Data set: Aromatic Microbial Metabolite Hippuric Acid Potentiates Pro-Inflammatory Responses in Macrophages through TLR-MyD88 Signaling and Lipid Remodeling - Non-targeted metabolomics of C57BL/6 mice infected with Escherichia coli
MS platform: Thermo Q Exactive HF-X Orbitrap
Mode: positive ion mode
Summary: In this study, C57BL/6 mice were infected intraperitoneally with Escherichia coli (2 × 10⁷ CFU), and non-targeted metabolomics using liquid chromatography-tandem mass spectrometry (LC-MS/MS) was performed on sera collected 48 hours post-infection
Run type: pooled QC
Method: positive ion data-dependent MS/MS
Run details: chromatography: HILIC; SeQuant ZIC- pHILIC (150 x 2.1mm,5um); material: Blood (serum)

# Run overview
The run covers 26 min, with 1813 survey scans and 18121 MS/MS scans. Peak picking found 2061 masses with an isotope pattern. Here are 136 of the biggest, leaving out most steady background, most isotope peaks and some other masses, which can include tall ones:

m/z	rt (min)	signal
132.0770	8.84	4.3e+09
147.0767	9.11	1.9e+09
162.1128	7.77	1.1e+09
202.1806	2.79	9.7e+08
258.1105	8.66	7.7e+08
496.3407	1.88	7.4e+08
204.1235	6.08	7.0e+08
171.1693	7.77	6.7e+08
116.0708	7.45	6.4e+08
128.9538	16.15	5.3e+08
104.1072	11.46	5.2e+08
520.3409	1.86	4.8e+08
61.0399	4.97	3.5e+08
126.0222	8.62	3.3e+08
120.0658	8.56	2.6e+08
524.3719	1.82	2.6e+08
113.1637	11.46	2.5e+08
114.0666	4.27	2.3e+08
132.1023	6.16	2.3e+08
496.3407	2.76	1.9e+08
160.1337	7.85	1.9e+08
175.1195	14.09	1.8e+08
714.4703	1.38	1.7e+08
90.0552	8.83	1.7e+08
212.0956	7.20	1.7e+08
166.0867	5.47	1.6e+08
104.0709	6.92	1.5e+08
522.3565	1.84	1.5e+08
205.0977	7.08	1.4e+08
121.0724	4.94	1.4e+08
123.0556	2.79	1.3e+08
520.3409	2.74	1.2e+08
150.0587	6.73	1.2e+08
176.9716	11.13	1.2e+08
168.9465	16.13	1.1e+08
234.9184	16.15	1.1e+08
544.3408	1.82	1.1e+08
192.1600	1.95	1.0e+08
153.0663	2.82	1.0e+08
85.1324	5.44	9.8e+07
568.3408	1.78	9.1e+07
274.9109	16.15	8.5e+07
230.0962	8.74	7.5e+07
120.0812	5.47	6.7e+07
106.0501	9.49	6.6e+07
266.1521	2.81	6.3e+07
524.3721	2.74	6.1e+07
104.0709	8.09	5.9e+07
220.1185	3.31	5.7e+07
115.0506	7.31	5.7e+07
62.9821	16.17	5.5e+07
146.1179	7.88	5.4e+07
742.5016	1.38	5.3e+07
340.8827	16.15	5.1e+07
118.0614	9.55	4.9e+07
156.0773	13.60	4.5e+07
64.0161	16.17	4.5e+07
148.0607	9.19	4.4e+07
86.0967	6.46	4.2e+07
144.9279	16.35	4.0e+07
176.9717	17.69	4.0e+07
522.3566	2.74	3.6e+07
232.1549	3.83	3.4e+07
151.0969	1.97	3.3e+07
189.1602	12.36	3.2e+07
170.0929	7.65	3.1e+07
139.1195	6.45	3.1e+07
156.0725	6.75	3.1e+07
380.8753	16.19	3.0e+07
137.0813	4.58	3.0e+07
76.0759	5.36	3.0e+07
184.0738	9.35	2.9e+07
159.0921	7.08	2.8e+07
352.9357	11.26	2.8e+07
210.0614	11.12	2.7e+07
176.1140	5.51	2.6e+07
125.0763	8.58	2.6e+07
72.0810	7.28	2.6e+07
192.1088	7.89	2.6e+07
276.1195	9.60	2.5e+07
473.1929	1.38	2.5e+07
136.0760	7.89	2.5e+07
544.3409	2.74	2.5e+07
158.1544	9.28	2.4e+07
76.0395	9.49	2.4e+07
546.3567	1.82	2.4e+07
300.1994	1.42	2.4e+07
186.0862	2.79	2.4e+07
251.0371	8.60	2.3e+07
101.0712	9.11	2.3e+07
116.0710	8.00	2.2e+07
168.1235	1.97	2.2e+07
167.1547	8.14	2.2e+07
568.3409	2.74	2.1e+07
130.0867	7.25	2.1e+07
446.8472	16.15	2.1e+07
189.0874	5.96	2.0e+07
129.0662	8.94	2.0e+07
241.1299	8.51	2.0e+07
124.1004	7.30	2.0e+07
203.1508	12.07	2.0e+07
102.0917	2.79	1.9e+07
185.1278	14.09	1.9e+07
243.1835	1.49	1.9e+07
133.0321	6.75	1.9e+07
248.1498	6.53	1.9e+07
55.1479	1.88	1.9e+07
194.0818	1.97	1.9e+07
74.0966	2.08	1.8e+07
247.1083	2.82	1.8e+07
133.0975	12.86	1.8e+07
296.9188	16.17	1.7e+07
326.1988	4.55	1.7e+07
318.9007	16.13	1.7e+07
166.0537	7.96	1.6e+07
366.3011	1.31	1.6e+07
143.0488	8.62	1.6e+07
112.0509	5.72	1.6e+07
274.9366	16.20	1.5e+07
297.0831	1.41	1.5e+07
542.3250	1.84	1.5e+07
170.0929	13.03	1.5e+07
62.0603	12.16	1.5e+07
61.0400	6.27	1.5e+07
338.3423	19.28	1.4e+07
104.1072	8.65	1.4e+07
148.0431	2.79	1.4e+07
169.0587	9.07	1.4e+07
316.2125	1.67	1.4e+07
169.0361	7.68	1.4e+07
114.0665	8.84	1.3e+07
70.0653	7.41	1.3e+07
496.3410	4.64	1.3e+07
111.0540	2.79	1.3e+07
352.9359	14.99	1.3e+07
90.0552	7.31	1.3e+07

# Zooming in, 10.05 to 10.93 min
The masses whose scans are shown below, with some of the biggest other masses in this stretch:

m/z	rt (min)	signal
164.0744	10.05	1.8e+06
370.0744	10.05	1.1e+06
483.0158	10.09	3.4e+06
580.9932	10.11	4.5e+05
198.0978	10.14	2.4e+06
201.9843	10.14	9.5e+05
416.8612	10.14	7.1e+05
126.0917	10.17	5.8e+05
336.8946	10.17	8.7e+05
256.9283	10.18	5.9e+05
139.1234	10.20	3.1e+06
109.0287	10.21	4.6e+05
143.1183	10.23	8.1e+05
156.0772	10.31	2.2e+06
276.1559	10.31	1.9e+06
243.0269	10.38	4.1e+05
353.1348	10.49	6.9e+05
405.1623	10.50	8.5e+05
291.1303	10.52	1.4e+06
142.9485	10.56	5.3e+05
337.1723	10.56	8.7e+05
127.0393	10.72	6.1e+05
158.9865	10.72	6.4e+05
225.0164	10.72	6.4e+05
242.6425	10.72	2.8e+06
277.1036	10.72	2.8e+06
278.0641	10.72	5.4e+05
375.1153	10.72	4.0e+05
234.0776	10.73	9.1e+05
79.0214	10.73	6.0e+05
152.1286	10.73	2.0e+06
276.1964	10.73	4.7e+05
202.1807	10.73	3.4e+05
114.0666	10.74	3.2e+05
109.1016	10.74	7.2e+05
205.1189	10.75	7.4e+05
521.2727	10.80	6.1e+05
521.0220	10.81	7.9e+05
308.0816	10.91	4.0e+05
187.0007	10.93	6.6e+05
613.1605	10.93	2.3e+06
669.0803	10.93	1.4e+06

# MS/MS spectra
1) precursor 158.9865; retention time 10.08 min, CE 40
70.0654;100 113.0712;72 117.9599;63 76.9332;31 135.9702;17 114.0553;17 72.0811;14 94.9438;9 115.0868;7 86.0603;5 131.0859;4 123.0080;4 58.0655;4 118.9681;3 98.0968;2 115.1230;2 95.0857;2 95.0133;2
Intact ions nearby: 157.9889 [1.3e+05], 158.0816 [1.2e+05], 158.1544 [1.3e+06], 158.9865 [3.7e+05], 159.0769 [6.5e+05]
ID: Likely chromium adduct ion: CrC3H6N3Na+. A better scan would help confirm this. Confidence 0.70. The spectrum may be mixed.

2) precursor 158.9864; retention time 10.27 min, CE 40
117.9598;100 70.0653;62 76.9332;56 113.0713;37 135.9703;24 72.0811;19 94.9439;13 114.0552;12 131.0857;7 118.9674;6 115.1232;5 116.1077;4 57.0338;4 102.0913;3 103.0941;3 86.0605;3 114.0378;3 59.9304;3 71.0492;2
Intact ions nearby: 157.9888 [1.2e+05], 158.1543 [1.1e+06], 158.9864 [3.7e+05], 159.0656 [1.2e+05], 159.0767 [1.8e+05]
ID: Likely chromium adduct ion: CrC3H6N3Na+. A better scan would help confirm this. Confidence 0.70. The spectrum may be mixed.

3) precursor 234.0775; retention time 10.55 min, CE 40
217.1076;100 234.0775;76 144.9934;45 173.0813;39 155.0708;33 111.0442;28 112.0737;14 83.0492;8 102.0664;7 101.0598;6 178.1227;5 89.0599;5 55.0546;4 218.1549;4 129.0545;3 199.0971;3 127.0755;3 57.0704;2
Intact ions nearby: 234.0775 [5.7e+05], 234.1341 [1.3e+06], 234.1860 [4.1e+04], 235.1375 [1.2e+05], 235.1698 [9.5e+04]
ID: Ion formula probably C7H17NNaO4S+. The spectrum may be mixed.

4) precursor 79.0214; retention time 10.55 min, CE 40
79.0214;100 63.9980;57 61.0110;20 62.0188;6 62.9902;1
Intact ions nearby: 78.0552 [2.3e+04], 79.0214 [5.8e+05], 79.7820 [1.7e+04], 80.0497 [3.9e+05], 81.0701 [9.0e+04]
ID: Likely Dimethyl sulfoxide, C[S+](C)[O-] or a close isomer (C2H6OS, [M+H]+). Confidence 0.87.
Annotated peaks:
61.0110 C2H5S+ (H2O lost)
79.0214 precursor
Structure candidates for C2H6OS [M+H]+, most likely first:
0.45 Dimethyl sulfoxide, C[S+](C)[O-]
0.55 none of these

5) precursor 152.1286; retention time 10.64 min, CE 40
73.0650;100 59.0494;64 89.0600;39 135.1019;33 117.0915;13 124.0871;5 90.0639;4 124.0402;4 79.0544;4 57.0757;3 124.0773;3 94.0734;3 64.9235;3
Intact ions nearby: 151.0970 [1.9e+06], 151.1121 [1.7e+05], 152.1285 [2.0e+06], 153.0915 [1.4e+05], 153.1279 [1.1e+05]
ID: [M+NH4]+ of C6H14O3; a weak lead is 2-(2-Ethoxyethoxy)ethanol, CCOCCOCCO or something close to it. Confidence 0.52.
Annotated peaks:
59.0494 C3H7O+
73.0650 C4H9O+
89.0600 C4H9O2+
117.0915 C6H13O2+ (H2O + NH3 lost)
135.1019 C6H15O3+ (NH3 lost)
Structure candidates for C6H14O3 [M+NH4]+, most likely first:
0.47 2-(2-Ethoxyethoxy)ethanol, CCOCCOCCO
0.53 none of these

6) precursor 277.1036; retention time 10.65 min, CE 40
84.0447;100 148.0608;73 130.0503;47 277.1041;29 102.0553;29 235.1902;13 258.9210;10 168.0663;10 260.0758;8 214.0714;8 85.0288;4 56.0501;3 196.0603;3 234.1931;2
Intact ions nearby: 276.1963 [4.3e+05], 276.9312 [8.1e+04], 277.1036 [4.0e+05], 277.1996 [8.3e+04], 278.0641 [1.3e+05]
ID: [M+H]+ of .gamma.-Glutamyl-L-glutamic Acid (C10H16N2O7); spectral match. NC(CCC(=O)NC(CCC(=O)O)C(=O)O)C(=O)O.
Annotated peaks:
56.0501 C3H6N+
84.0447 C4H6NO+ (C6H11NO6 lost)
85.0288 C4H5O2+ (C6H12N2O5 lost)
102.0553 C4H8NO2+ (*CCC(N)C(=O)O)
130.0503 C5H8NO3+ (*C(=O)CCC(N)C(=O)O)
148.0608 C5H10NO4+ (*NC(CCC(=O)O)C(=O)O)
168.0663 C8H10NO3+ (C2H7NO4 lost)
196.0603 C9H10NO4+
214.0714 C9H12NO5+ (CH5NO2 lost)
277.1041 precursor

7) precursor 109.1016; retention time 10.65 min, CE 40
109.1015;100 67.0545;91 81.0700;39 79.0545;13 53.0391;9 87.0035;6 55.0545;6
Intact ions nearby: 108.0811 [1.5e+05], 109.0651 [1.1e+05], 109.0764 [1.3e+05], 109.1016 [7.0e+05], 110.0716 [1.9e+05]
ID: Composition C8H13+; not identified further. Confidence 1.00.
Annotated peaks:
53.0391 C4H5+ (C4H8 lost)
55.0545 C4H7+ (C4H6 lost)
67.0545 C5H7+ (C3H6 lost)
79.0545 C6H7+ (C2H6 lost)
81.0700 C6H9+ (C2H4 lost)
109.1015 precursor

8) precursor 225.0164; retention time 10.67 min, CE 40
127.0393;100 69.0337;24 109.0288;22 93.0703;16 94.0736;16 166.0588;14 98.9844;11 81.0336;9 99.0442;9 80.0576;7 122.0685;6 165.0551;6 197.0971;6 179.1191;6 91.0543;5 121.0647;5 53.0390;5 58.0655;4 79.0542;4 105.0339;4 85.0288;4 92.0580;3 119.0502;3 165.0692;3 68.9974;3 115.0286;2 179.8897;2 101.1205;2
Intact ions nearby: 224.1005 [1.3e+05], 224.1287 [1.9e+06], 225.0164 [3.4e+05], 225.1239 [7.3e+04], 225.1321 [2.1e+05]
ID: Composition C6H10O7P+; not identified further. A better scan would help confirm this. Confidence 0.98. The spectrum may be mixed.
Annotated peaks:
53.0390 C4H5+ (C2H5O7P lost)
69.0337 C4H5O+ (C2H5O6P lost)
81.0336 C5H5O+ (CH5O6P lost)
98.9844 H4O4P+ (C6H6O3 lost)
99.0442 C5H7O2+ (CH3O5P lost)
109.0288 C6H5O2+
127.0393 C6H7O3+ (H3PO4 lost)

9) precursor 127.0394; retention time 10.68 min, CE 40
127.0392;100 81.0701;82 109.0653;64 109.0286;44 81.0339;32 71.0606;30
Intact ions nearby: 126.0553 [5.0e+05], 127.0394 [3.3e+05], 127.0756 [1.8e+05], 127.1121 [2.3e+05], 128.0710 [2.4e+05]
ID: Composition C6H7O3+; not identified further. The spectrum may be mixed.

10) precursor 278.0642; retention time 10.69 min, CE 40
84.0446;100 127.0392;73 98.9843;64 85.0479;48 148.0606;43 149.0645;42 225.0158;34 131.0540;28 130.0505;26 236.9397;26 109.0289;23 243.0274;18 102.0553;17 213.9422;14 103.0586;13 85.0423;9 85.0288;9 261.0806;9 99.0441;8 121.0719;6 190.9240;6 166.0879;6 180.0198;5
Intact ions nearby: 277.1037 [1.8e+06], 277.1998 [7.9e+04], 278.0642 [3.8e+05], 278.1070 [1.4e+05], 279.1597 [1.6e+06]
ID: Composition C6H17NO9P+; not identified further. Confidence 0.96.
Annotated peaks:
85.0288 C4H5O2+
98.9843 H4O4P+ (C6H13NO5 lost)
99.0441 C5H7O2+
109.0289 C6H5O2+
127.0392 C6H7O3+
225.0158 C6H10O7P+ (2 H2O + NH3 lost)
243.0274 C6H12O8P+ (H2O + NH3 lost)

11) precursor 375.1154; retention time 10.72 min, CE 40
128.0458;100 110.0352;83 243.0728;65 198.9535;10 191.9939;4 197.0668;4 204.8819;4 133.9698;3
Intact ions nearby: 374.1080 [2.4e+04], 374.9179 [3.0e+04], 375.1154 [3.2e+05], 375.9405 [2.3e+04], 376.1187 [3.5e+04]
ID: [M+H]+ of C13H18N4O9, probably Nc1c(C(=O)NC(CC(=O)O)C(=O)O)ncn1C1OC(CO)C(O)C1O. Confidence 0.73.
Annotated peaks:
110.0352 C4H4N3O+
128.0458 C4H6N3O2+
243.0728 C8H11N4O5+ (*n1cnc(C(=O)NC(CC(=O)O)C(=O)O)c1N)
Structure candidates for C13H18N4O9 [M+H]+, most likely first:
0.73 Nc1c(C(=O)NC(CC(=O)O)C(=O)O)ncn1C1OC(CO)C(O)C1O
0.27 none of these

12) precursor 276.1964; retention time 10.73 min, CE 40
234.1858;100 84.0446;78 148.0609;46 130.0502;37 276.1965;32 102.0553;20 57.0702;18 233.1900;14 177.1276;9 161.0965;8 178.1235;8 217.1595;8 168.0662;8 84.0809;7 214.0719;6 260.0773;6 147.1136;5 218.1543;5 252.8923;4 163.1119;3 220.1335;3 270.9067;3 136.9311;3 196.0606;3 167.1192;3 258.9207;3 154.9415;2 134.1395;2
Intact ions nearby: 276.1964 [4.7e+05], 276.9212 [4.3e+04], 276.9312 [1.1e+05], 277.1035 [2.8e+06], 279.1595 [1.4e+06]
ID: Composition C17H26NO2+; not identified further. Confidence 0.93.
Annotated peaks:
57.0702 C4H9+
84.0446 C4H6NO+ (C13H20O lost)
84.0809 C5H10N+ (C12H16O2 lost)
102.0553 C4H8NO2+ (C13H18 lost)
161.0965 C11H13O+ (C6H13NO lost)
177.1276 C12H17O+ (C5H9NO lost)
178.1235 C11H16NO+ (C6H10O lost)
217.1595 C15H21O+ (C2H5NO lost)
218.1543 C14H20NO+ (C3H6O lost)
233.1900 C16H25O+ (HNCO lost)
234.1858 C15H24NO+ (C2H2O lost)
276.1965 precursor

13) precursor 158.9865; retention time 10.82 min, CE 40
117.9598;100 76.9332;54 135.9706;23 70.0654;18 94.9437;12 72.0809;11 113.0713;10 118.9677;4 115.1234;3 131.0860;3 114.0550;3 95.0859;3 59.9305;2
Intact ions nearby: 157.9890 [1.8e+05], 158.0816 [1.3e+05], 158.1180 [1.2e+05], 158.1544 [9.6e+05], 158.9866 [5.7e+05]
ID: Reads as inorganic or metal-containing ion. Confidence 0.80.

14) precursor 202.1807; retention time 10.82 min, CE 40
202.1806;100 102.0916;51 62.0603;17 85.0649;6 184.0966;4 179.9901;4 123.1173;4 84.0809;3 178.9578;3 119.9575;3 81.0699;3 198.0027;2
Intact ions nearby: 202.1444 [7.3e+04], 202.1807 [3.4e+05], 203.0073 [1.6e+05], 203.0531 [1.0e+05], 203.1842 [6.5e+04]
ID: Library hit: 4-Hydroxy-1-(2-hydroxyethyl)-2,2,6,6-tetramethylpiperidine; C11H23NO2; [M+H]+; CC1(C)CC(O)CC(C)(C)N1CCO.
Annotated peaks:
62.0603 C2H8NO+ (C9H16O lost)
81.0699 C6H9+
84.0809 C5H10N+ tetrahydropyridinium (piperidine type)
85.0649 C5H9O+ (C6H15NO lost)
102.0916 C5H12NO+ (C6H12O lost)
123.1173 C9H15+
202.1806 precursor

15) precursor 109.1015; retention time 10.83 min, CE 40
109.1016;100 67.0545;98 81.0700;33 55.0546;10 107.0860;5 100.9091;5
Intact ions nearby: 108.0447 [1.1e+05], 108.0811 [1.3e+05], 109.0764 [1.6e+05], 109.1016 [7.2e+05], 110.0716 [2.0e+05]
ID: Composition C8H13+; not identified further. Confidence 1.00.
Annotated peaks:
55.0546 C4H7+ (C4H6 lost)
67.0545 C5H7+ (C3H6 lost)
81.0700 C6H9+ (C2H4 lost)
109.1016 precursor

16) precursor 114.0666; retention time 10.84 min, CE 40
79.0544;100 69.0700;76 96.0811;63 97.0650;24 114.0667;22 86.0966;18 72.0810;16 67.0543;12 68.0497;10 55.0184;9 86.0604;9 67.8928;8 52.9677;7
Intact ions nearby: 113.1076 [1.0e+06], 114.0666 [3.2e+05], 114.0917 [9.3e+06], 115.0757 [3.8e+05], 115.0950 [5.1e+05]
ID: Composition C4H8N3O+; not identified further. A better scan would help confirm this. The spectrum may be mixed.

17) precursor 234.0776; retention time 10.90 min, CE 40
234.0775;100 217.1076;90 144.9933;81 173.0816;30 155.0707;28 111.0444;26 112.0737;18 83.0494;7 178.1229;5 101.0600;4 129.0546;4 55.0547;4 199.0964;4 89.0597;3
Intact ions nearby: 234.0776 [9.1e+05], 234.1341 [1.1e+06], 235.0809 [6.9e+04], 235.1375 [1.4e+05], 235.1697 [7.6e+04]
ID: Ion C7H17NNaO4S+, likely [M+Na]+ of C7H17NO4S; structure open. The spectrum may be mixed.

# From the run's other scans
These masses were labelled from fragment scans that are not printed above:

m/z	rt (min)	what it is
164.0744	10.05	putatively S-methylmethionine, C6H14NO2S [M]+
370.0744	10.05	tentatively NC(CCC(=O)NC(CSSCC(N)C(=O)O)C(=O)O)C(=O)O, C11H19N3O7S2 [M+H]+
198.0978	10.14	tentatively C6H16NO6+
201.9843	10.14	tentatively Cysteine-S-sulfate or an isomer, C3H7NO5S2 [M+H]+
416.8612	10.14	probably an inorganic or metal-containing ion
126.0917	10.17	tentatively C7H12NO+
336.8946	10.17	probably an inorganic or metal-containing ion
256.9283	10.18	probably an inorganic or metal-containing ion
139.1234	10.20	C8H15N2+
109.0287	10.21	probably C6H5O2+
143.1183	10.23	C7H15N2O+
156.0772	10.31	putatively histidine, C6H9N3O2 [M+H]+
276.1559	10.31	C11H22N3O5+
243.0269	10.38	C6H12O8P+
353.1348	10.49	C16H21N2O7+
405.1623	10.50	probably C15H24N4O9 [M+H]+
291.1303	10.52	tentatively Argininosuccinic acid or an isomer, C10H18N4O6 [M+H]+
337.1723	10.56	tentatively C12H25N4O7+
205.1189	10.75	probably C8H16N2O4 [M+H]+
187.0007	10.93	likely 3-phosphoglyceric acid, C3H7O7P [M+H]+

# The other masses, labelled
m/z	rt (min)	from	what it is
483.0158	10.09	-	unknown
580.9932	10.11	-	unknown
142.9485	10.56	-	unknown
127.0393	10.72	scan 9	probably C6H7O3+ (the spectrum may be mixed)
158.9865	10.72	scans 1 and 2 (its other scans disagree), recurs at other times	probably a chromium adduct ion (perhaps background, or a peak's tail)
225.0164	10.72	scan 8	probably C6H10O7P+ (the spectrum may be mixed)
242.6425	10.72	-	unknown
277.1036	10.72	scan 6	putatively .gamma.-Glutamyl-L-glutamic Acid, C10H16N2O7 [M+H]+
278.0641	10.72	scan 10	C6H17NO9P+
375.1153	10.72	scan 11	likely Nc1c(C(=O)NC(CC(=O)O)C(=O)O)ncn1C1OC(CO)C(O)C1O, C13H18N4O9 [M+H]+
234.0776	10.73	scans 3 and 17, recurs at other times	probably C7H17NO4S [M+Na]+ (the spectrum may be mixed) (perhaps background, or a peak's tail)
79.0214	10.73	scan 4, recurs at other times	likely Dimethyl sulfoxide or an isomer, C2H6OS [M+H]+, usually a lab contaminant (perhaps background, or a peak's tail)
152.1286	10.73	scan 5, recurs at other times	tentatively 2-(2-Ethoxyethoxy)ethanol or an isomer, C6H14O3 [M+NH4]+, usually a lab contaminant (perhaps background, or a peak's tail)
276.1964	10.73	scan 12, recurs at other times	C17H26NO2+ (perhaps background, or a peak's tail)
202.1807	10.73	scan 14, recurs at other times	putatively 4-Hydroxy-1-(2-hydroxyethyl)-2,2,6,6-tetramethylpiperidine, C11H23NO2 [M+H]+, usually a lab contaminant (perhaps background, or a peak's tail)
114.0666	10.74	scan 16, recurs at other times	probably C4H8N3O+ (the spectrum may be mixed) (perhaps background, or a peak's tail)
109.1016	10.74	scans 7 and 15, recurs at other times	C8H13+ (perhaps background, or a peak's tail)
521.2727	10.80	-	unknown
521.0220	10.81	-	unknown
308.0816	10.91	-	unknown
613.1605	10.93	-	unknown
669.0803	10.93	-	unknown